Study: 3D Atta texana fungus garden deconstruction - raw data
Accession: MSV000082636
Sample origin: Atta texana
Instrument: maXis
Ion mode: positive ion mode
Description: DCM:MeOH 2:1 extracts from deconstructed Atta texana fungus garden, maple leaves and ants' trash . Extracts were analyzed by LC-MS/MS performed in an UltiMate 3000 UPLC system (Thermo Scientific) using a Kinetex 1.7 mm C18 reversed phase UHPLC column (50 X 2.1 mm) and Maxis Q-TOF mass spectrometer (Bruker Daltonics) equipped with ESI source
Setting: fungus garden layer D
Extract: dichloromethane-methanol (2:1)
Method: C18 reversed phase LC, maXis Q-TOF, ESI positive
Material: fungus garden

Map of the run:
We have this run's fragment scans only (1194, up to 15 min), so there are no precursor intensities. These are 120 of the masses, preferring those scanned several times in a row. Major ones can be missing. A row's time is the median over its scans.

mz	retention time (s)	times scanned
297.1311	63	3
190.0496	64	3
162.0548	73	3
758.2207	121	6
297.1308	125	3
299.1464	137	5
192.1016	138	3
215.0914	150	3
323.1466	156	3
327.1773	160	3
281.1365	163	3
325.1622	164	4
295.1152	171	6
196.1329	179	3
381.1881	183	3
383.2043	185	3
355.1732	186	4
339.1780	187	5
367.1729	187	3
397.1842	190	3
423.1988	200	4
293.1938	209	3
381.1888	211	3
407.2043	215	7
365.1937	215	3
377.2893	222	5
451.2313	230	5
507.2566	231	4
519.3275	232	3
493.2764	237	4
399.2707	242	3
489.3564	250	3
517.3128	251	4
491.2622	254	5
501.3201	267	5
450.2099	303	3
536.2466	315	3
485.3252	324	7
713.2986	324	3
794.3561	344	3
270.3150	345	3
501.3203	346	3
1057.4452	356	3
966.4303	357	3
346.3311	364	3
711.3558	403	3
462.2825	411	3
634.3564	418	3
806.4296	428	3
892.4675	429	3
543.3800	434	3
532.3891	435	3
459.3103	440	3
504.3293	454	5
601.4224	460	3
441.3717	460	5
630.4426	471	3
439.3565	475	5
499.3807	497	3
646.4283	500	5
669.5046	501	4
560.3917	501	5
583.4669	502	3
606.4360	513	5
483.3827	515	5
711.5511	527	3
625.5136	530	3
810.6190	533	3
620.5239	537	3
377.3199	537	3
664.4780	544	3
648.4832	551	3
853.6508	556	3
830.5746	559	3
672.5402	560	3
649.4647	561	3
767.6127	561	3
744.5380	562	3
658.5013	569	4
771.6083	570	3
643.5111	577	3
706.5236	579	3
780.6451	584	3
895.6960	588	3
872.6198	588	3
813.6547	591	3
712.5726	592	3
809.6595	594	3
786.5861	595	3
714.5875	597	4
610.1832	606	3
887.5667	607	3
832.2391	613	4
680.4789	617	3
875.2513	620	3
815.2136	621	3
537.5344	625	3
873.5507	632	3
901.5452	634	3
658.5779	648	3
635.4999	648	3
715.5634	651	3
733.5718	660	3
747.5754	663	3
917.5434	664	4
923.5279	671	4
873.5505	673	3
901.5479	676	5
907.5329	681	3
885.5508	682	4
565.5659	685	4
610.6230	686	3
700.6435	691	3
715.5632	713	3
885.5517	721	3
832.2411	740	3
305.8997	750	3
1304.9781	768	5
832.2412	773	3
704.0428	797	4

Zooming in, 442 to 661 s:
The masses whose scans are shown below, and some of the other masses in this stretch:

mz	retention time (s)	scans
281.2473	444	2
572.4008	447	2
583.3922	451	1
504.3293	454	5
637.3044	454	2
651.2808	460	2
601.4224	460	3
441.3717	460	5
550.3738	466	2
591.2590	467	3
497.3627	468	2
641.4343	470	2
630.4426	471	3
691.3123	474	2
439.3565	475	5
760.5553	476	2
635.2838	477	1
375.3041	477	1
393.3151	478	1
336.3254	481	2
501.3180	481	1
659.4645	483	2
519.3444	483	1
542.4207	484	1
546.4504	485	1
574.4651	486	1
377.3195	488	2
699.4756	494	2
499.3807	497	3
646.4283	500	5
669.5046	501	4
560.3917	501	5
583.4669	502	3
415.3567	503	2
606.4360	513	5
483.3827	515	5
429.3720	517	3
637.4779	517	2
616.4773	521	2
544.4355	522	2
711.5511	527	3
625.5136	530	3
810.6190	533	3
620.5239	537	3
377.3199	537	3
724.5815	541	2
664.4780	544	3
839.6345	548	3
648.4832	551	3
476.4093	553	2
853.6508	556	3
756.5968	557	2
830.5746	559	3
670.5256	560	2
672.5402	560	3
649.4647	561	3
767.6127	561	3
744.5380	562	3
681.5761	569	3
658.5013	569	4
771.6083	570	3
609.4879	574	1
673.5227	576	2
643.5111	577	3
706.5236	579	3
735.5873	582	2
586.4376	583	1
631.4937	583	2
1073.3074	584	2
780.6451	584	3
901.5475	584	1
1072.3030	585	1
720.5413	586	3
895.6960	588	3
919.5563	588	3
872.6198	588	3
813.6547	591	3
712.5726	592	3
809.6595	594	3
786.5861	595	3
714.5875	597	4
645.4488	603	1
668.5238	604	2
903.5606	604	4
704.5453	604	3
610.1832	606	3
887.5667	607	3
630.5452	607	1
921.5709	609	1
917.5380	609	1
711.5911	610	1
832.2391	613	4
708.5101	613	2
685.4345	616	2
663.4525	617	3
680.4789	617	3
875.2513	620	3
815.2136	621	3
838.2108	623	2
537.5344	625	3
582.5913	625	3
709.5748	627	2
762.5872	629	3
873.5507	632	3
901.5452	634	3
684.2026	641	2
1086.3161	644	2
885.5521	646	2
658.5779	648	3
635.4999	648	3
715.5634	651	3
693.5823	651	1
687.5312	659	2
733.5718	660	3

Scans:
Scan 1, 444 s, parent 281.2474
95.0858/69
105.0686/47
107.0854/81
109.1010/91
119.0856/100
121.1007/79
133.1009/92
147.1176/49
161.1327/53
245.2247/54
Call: Ion formula C18H33O2+; adduct and structure open. Confidence 1.00.
Peak assignments:
  95.0858: C7H11+
  107.0854: C8H11+
  109.1010: C8H13+
  119.0856: C9H11+
  121.1007: C9H13+
  133.1009: C10H13+
  147.1176: C11H15+

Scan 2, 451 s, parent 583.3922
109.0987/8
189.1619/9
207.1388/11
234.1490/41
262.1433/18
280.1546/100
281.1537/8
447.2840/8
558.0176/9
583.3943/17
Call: Unassigned.

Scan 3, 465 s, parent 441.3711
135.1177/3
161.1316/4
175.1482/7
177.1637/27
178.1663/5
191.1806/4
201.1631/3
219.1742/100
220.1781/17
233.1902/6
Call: Ion formula C30H49O2+; adduct and structure open. Confidence 0.99.
Peak assignments:
  161.1316: C12H17+
  175.1482: C13H19+
  177.1637: C13H21+
  219.1742: C15H23O+
  233.1902: C16H25O+

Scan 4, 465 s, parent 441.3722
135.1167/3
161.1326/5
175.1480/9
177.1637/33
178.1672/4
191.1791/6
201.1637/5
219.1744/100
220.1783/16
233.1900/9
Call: Likely formula C30H48O2 ([M+H]+, ion C30H49O2+). Confidence 0.99.
Peak assignments:
  161.1326: C12H17+
  175.1480: C13H19+
  177.1637: C13H21+
  191.1791: C14H23+
  201.1637: C15H21+
  219.1744: C15H23O+
  233.1900: C16H25O+

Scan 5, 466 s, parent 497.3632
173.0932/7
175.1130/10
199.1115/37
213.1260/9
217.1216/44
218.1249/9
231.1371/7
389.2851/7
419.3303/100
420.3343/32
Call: Ion formula C32H49O4+; adduct and structure open. Confidence 1.00.
Peak assignments:
  199.1115: C14H15O+
  217.1216: C14H17O2+
  231.1371: C15H19O2+
  419.3303: C30H43O+

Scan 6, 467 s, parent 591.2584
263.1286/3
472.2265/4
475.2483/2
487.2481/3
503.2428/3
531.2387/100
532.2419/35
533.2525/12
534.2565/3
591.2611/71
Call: Likely formula C35H34N4O5 ([M+H]+, ion C35H35N4O5+). This scan alone may not settle the call. Confidence 0.71.
Peak assignments:
  531.2387: C33H31N4O3+
  533.2525: C33H33N4O3+
  591.2611: C35H35N4O5+ (precursor)

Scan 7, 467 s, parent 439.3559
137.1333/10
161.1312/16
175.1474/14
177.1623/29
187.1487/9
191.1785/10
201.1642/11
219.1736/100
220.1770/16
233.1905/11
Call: Likely formula C30H46O2 ([M+H]+, ion C30H47O2+). Confidence 0.74. Likely class: Prenol lipids.
Peak assignments:
  137.1333: C10H17+
  175.1474: C13H19+
  187.1487: C14H19+
  191.1785: C14H23+
  201.1642: C15H21+
  219.1736: C15H23O+
  233.1905: C16H25O+

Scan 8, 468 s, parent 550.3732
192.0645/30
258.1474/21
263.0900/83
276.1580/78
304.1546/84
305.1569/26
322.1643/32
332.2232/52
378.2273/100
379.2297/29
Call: Ion formula probably C31H52NO7+. This scan alone may not settle the call. Confidence 0.80.
Peak assignments:
  192.0645: C10H10NO3+
  258.1474: C16H20NO2+
  263.0900: C14H15O5+
  276.1580: C16H22NO3+
  304.1546: C17H22NO4+
  322.1643: C17H24NO5+
  332.2232: C20H30NO3+
  378.2273: C21H32NO5+

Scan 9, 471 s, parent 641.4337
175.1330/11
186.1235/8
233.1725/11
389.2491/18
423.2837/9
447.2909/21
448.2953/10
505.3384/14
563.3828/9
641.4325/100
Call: Unknown.

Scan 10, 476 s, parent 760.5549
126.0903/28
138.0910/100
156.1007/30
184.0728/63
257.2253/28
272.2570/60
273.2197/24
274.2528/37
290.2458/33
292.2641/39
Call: No confident match or formula.

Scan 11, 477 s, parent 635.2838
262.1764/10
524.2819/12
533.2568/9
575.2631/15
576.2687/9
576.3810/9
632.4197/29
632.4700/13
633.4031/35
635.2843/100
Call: Ion formula probably C37H39N4O6+. This scan alone may not settle the call.

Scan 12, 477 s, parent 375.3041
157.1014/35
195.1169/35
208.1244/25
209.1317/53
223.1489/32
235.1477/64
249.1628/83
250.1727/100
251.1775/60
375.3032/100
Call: Ion formula probably C28H39+. This scan alone may not settle the call. Confidence 0.76.
Peak assignments:
  157.1014: C12H13+
  195.1169: C15H15+
  208.1244: C16H16+•
  209.1317: C16H17+
  223.1489: C17H19+
  235.1477: C18H19+
  249.1628: C19H21+
  375.3032: C28H39+ (precursor)

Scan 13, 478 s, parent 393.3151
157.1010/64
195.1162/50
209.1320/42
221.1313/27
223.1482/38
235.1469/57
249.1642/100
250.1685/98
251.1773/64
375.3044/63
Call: Ion formula probably C28H41O+. Confidence 0.86.
Peak assignments:
  157.1010: C12H13+
  195.1162: C15H15+
  209.1320: C16H17+
  221.1313: C17H17+
  223.1482: C17H19+
  235.1469: C18H19+
  249.1642: C19H21+
  375.3044: C28H39+

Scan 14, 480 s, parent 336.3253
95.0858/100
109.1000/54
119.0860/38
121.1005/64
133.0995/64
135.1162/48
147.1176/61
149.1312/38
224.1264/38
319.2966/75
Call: Ion formula C22H42NO+; adduct and structure open. This scan alone may not settle the call.

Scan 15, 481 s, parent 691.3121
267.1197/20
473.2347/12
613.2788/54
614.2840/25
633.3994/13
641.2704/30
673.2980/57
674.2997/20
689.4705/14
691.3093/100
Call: Ion formula probably C40H43N4O7+. Confidence 0.84.
Structure candidates for C40H42N4O7 [M+H]+, most likely first:
  5% C=CC1=C(C)C2=NC1=CC1NC(=C(CCC(=O)OC)C1C)C=c1[nH]c(c(C)c1C(=C)O)=CC1=NC(=C2)C2=CC=C(C(=O)OC)C(C(=O)OC)C21C
  4% CCC12CC34CC(C(=O)OC)=C5Nc6ccccc6C56CC[N+]3([O-])C1C1CC3(C(O)C(=O)O)C=CCN5CCC7(c8ccccc8N(C64)C17O2)C53 (in silico)
  4% COC(=O)C1=C2Nc3ccccc3C23CCN2C4C5CC6(C(C)O)C7OC7CN7CCC8(c9ccccc9N9C3C2(C1)CC4(CC(=O)O)OC598)C76 (in silico)
  87% something else
Peak assignments:
  267.1197: C9H19N2O7+
  613.2788: C38H37N4O4+
  673.2980: C40H41N4O6+
  691.3093: C40H43N4O7+ (precursor)

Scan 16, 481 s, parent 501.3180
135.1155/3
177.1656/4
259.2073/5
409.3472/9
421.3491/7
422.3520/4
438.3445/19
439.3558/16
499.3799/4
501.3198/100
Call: No confident match or formula.

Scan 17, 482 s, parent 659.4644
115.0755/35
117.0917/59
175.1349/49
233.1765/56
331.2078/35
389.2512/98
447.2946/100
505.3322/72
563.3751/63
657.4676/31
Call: Low-mass fragments fit 117.0917 C6H13O2+, 115.0755 C6H11O2+.

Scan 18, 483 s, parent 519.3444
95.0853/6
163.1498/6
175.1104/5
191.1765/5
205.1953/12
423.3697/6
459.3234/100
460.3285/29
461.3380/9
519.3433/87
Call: Ion formula probably C32H48NaO4+. This ion alone may not settle the call. Confidence 0.82.
Peak assignments:
  95.0853: C7H11+
  205.1953: C15H25+
  459.3234: C30H44NaO2+
  461.3380: C30H46NaO2+
  519.3433: C32H48NaO4+ (precursor)

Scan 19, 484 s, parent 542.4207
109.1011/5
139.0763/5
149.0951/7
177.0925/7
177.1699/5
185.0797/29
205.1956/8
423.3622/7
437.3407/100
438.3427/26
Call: Ion formula probably C34H56NO4+. Confidence 0.82.
Peak assignments:
  109.1011: C8H13+
  149.0951: C10H13O+
  185.0797: C9H13O4+
  205.1956: C15H25+
  423.3622: C30H47O+
  437.3407: C30H45O2+

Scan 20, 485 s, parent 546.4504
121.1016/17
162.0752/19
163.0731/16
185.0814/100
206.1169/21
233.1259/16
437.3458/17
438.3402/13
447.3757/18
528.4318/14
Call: Ion formula probably C34H60NO4+. Confidence 0.76.
Peak assignments:
  121.1016: C9H13+
  162.0752: C6H12NO4+
  185.0814: C9H13O4+
  206.1169: C12H16NO2+

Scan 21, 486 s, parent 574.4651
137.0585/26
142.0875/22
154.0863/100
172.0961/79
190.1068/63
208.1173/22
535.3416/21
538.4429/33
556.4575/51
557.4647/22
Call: Ion formula probably C32H64NO7+. Confidence 0.80.
Peak assignments:
  154.0863: C8H12NO2+
  172.0961: C8H14NO3+
  190.1068: C8H16NO4+
  208.1173: C8H18NO5+
  556.4575: C32H62NO6+

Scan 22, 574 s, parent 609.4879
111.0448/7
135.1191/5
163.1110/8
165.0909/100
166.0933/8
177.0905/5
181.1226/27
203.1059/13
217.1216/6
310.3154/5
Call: Ion formula C40H65O4+; adduct and structure open. Confidence 0.92.
Peak assignments:
  111.0448: C6H7O2+
  163.1110: C11H15O+
  165.0909: C10H13O2+
  177.0905: C11H13O2+
  181.1226: C11H17O2+
  203.1059: C13H15O2+
  217.1216: C14H17O2+

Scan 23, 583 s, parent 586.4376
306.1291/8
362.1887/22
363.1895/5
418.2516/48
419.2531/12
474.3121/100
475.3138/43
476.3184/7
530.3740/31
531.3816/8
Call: Likely formula C36H60NO3P ([M+H]+, ion C36H61NO3P+). Confidence 0.82.
Structure candidates for C36H60NO3P [M+H]+, most likely first:
  11% CCCCN(CCCC)P(=O)(Oc1ccc(C(C)(C)C)cc1C(C)(C)C)Oc1ccc(C(C)(C)C)cc1C(C)(C)C (in silico)
  3% CC(C)(C)c1cc(C(C)(C)C)c(OP(N)(=O)Oc2c(C(C)(C)C)cc(C(C)(C)C)cc2C(C)(C)C)c(C(C)(C)C)c1 (in silico)
  86% something else
Peak assignments:
  362.1887: C20H29NO3P+
  418.2516: C24H37NO3P+
  474.3121: C28H45NO3P+
  530.3740: C32H53NO3P+

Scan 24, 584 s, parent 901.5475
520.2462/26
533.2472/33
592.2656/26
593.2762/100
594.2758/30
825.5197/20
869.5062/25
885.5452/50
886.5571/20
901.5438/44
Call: Ion formula probably C55H73N4O7+. Confidence 0.60. Likely class: Tetrapyrroles and derivatives.
Peak assignments:
  592.2656: C35H36N4O5+•
  593.2762: C35H37N4O5+
  594.2758: C41H38O4+•
  901.5438: C55H73N4O7+ (precursor)

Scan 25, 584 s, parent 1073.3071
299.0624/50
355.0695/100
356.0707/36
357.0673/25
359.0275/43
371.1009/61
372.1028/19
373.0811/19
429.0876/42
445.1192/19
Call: Reads as siloxane background ion. Confidence 0.95.

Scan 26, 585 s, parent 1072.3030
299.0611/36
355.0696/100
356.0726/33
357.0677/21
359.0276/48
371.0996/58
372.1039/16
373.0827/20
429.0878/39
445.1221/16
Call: Reads as siloxane background ion. Confidence 0.95.

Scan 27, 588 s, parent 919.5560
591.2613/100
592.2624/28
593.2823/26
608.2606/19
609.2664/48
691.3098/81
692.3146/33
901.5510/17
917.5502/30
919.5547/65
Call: Ion formula probably C55H75N4O8+. This scan alone may not settle the call. Confidence 0.82.
Peak assignments:
  591.2613: C35H35N4O5+
  593.2823: C33H41N2O8+
  608.2606: C37H38NO7+
  691.3098: C40H43N4O7+
  901.5510: C55H73N4O7+

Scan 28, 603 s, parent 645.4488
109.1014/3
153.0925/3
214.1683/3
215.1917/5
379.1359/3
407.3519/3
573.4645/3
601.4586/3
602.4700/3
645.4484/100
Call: Ion formula probably C40H62NaO5+. This ion alone may not settle the call.

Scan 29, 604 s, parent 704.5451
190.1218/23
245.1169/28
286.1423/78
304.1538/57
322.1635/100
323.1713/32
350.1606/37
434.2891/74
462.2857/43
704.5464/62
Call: Candidate ion formulas, none certain: C42H74NO7+ 0.84. If right, neutral C42H73NO7, [M+H]+. Under C42H74NO7+: assigned ions: 462.2857 C26H40NO6+, 434.2891 C25H40NO5+, 350.1606 C18H24NO6+, 322.1635 C17H24NO5+, 304.1538 C17H22NO4+, 286.1423 C17H20NO3+, 245.1169 C15H17O3+, 190.1218 C12H16NO+.

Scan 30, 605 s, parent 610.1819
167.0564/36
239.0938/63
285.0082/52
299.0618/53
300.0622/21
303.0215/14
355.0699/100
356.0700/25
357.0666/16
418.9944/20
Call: Reads as siloxane background ion. Confidence 0.95.

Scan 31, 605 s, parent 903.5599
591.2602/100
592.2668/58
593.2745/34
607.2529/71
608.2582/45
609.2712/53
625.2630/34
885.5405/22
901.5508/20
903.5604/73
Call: Likely formula C55H74N4O7 ([M+H]+, ion C55H75N4O7+). Confidence 0.83. Likely class: Tetrapyrroles and derivatives.
Structure candidates for C55H74N4O7 [M+H]+, most likely first:
  9% C=Cc1c(C)c2cc3nc(c4c5nc(cc6[nH]c(cc1[nH]2)c(C)c6CC)C(C)=C5C(=O)OC4(O)C(=O)OC)C(CCC(=O)OCC=C(C)CCCC(C)CCCC(C)CCCC(C)C)C3C
  6% CCC1=C(C)C2=NC1=CC1=C(C)C3=C(O)C(O)(C(=O)OC)C(=C4NC(=CC5=NC(=C2)C(C(C)=O)=C5C)C(C)C4CCC(=O)OCC=C(C)CCCC(C)CCCC(C)CCCC(C)C)C3=N1
  85% something else
Peak assignments:
  591.2602: C35H35N4O5+
  592.2668: C37H38NO6+
  593.2745: C35H37N4O5+
  607.2529: C35H35N4O6+
  609.2712: C35H37N4O6+
  625.2630: C35H37N4O7+
  903.5604: C55H75N4O7+ (precursor)

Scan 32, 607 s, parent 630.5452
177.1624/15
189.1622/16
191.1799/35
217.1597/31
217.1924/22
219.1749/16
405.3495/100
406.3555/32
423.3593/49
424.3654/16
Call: Ion formula probably C40H72NO4+. This scan alone may not settle the call. Much of the strong signal is not assigned to this ion.

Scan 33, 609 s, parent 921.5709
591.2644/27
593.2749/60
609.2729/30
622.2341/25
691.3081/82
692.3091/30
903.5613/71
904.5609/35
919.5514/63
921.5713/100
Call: Ion formula probably C55H77N4O8+.

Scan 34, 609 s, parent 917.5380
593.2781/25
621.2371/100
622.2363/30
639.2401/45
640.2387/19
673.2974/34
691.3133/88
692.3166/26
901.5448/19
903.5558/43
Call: Ion formula probably C55H73N4O8+. This scan alone may not settle the call.

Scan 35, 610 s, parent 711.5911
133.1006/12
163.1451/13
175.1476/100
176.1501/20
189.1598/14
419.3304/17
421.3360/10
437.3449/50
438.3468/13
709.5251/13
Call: Ion formula C46H79O5+; adduct and structure open.

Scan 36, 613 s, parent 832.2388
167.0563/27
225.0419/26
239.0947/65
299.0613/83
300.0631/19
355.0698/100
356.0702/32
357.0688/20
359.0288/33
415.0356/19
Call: Reads as siloxane background ion. Confidence 0.95.

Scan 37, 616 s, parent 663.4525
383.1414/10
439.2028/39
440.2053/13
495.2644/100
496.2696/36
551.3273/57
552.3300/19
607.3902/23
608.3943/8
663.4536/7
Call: Tris(2,4-di-tert-butylphenyl)phosphate, C42H63O4P, [M+H]+, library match (level 2). SMILES CC(C)(C)c1ccc(OP(=O)(Oc2ccc(C(C)(C)C)cc2C(C)(C)C)Oc2ccc(C(C)(C)C)cc2C(C)(C)C)c(C(C)(C)C)c1.
Peak assignments:
  383.1414: C22H24O4P+
  439.2028: C26H32O4P+
  495.2644: C30H40O4P+
  551.3273: C34H48O4P+
  607.3902: C38H56O4P+
  663.4536: C42H64O4P+ (precursor)

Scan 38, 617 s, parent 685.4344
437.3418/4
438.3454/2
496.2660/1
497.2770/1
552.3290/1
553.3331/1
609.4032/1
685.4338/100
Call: Elutes with scan 37, and together they fit one molecule, C42H63O4P, as [M+H]+ there and [M+Na]+ here. That would make the ion C42H63NaO4P+.

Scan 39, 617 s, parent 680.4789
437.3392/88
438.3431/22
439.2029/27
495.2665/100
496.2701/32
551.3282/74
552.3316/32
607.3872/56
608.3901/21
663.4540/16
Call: Elutes with scan 37, and the two masses fit one molecule, C42H63O4P, as [M+H]+ there and [M+NH4]+ here. Tentatively Tris(2,4-di-tert-butylphenyl)phosphate, CC(C)(C)c1ccc(OP(=O)(Oc2ccc(C(C)(C)C)cc2C(C)(C)C)Oc2ccc(C(C)(C)C)cc2C(C)(C)C)c(C(C)(C)C)c1 (C42H63O4P, [M+NH4]+).

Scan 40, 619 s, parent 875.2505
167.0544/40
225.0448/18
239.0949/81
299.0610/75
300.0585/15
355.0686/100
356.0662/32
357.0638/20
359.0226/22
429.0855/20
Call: Reads as siloxane background ion. Confidence 0.95.

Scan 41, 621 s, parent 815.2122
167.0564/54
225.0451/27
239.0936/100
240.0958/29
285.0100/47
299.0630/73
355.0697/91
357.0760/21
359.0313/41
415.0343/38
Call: Reads as siloxane background ion. Confidence 0.95.

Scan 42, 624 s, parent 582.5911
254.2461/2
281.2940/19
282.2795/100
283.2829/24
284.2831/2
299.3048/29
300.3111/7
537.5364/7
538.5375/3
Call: Likely N-[2-(hexadecanoylamino)ethyl]octadecanamide, CCCCCCCCCCCCCCCCCC(=O)NCCNC(=O)CCCCCCCCCCCCCCC or a close isomer (C36H72N2O2, [M+NH4]+). Confidence 0.71.
Peak assignments:
  281.2940: C18H37N2+
  282.2795: C18H36NO+
  299.3048: C18H39N2O+
  537.5364: C34H69N2O2+

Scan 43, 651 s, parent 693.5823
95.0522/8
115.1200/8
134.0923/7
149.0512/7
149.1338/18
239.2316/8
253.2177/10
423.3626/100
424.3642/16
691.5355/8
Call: Ion formula probably C46H77O4+. This ion alone may not settle the call. Confidence 0.62.
Peak assignments:
  423.3626: C30H47O+

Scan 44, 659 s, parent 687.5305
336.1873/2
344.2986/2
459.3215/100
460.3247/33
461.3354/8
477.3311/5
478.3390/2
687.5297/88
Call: Ion formula C44H72NaO4+; adduct and structure open. This ion alone may not settle the call. Confidence 0.90.
Peak assignments:
  459.3215: C30H44NaO2+
  477.3311: C30H46NaO3+
  687.5297: C44H72NaO4+ (precursor)

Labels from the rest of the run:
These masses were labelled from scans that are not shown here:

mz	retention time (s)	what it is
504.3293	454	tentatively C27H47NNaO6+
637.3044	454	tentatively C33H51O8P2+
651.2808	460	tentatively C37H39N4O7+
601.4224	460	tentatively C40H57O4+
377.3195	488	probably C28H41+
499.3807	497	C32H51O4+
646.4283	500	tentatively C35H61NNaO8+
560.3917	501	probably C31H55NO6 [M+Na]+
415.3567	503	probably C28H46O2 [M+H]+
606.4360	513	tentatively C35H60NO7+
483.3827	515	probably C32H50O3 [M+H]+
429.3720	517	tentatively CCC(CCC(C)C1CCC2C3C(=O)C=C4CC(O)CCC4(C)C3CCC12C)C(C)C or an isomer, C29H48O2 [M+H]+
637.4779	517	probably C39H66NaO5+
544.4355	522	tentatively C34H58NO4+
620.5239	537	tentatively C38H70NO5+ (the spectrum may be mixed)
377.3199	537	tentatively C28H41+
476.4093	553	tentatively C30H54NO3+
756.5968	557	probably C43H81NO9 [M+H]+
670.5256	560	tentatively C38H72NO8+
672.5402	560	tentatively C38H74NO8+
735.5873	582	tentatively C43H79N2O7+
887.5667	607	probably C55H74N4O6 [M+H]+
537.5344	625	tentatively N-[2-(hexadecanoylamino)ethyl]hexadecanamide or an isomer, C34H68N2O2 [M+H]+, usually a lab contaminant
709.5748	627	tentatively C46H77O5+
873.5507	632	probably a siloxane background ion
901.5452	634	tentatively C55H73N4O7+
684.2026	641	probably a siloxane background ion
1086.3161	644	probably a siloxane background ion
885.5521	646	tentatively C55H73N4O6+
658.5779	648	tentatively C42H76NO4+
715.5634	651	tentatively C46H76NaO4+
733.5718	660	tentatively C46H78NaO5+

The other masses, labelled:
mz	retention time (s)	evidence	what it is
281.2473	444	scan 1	C18H33O2+
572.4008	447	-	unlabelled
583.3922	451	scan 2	unlabelled
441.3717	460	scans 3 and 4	probably C30H48O2 [M+H]+
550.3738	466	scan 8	tentatively C31H52NO7+
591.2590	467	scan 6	probably C35H34N4O5 [M+H]+
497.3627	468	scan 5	C32H49O4+
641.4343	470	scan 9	unlabelled
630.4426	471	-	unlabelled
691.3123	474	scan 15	tentatively C40H43N4O7+
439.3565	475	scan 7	probably C30H46O2 [M+H]+
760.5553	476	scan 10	unlabelled
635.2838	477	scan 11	tentatively C37H39N4O6+
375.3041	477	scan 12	tentatively C28H39+
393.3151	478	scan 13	tentatively C28H41O+
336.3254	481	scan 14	probably C22H42NO+
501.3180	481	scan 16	unlabelled
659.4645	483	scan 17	unlabelled
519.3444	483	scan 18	tentatively C32H48NaO4+
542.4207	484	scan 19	tentatively C34H56NO4+
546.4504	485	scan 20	tentatively C34H60NO4+
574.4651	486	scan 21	tentatively C32H64NO7+
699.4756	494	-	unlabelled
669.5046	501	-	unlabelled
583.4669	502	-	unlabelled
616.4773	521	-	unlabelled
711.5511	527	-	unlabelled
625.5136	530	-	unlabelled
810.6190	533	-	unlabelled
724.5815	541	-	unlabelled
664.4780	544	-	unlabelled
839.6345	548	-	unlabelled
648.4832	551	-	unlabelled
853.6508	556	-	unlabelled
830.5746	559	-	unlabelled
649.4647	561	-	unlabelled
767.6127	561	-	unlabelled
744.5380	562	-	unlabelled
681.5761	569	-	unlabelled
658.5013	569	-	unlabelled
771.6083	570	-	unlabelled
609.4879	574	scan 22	C40H65O4+
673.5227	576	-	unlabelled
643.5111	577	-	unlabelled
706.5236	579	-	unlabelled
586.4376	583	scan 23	probably C36H60NO3P [M+H]+
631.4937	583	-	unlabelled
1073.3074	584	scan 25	probably a siloxane background ion
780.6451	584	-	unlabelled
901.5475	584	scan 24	tentatively C55H73N4O7+
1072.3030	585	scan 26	probably a siloxane background ion
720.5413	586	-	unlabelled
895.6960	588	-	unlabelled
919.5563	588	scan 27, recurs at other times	tentatively C55H75N4O8+ (perhaps background, or a peak's tail)
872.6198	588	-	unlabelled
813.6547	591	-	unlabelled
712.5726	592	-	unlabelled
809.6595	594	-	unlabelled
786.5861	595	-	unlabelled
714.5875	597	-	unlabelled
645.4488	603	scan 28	tentatively C40H62NaO5+
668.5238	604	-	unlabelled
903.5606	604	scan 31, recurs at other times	probably C55H74N4O7 [M+H]+ (perhaps background, or a peak's tail)
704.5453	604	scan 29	unlabelled
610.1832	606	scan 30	probably a siloxane background ion
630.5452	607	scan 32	tentatively C40H72NO4+ (the spectrum may be mixed)
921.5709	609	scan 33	tentatively C55H77N4O8+
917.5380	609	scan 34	tentatively C55H73N4O8+
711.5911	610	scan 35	probably C46H79O5+
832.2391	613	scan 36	probably a siloxane background ion
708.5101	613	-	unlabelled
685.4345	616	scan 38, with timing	probably [M+Na]+ of the molecule that gives 663.4525 (putatively Tris(2,4-di-tert-butylphenyl)phosphate), usually a lab contaminant
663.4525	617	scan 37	putatively Tris(2,4-di-tert-butylphenyl)phosphate, C42H63O4P [M+H]+, usually a lab contaminant
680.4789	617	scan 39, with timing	probably [M+NH4]+ of the molecule that gives 663.4525 (putatively Tris(2,4-di-tert-butylphenyl)phosphate), usually a lab contaminant
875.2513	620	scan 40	probably a siloxane background ion
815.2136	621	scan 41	probably a siloxane background ion
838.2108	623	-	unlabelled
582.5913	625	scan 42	likely N-[2-(hexadecanoylamino)ethyl]octadecanamide or an isomer, C36H72N2O2 [M+NH4]+, usually a lab contaminant
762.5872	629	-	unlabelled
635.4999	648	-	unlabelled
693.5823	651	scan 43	tentatively C46H77O4+
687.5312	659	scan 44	probably C44H72NaO4+

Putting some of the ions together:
- At 617 s, 3 masses probably come from one molecule, putatively Tris(2,4-di-tert-butylphenyl)phosphate (C42H63O4P), usually a lab contaminant: 663.4525 [M+H]+, 685.4345 [M+Na]+ and 680.4789 [M+NH4]+.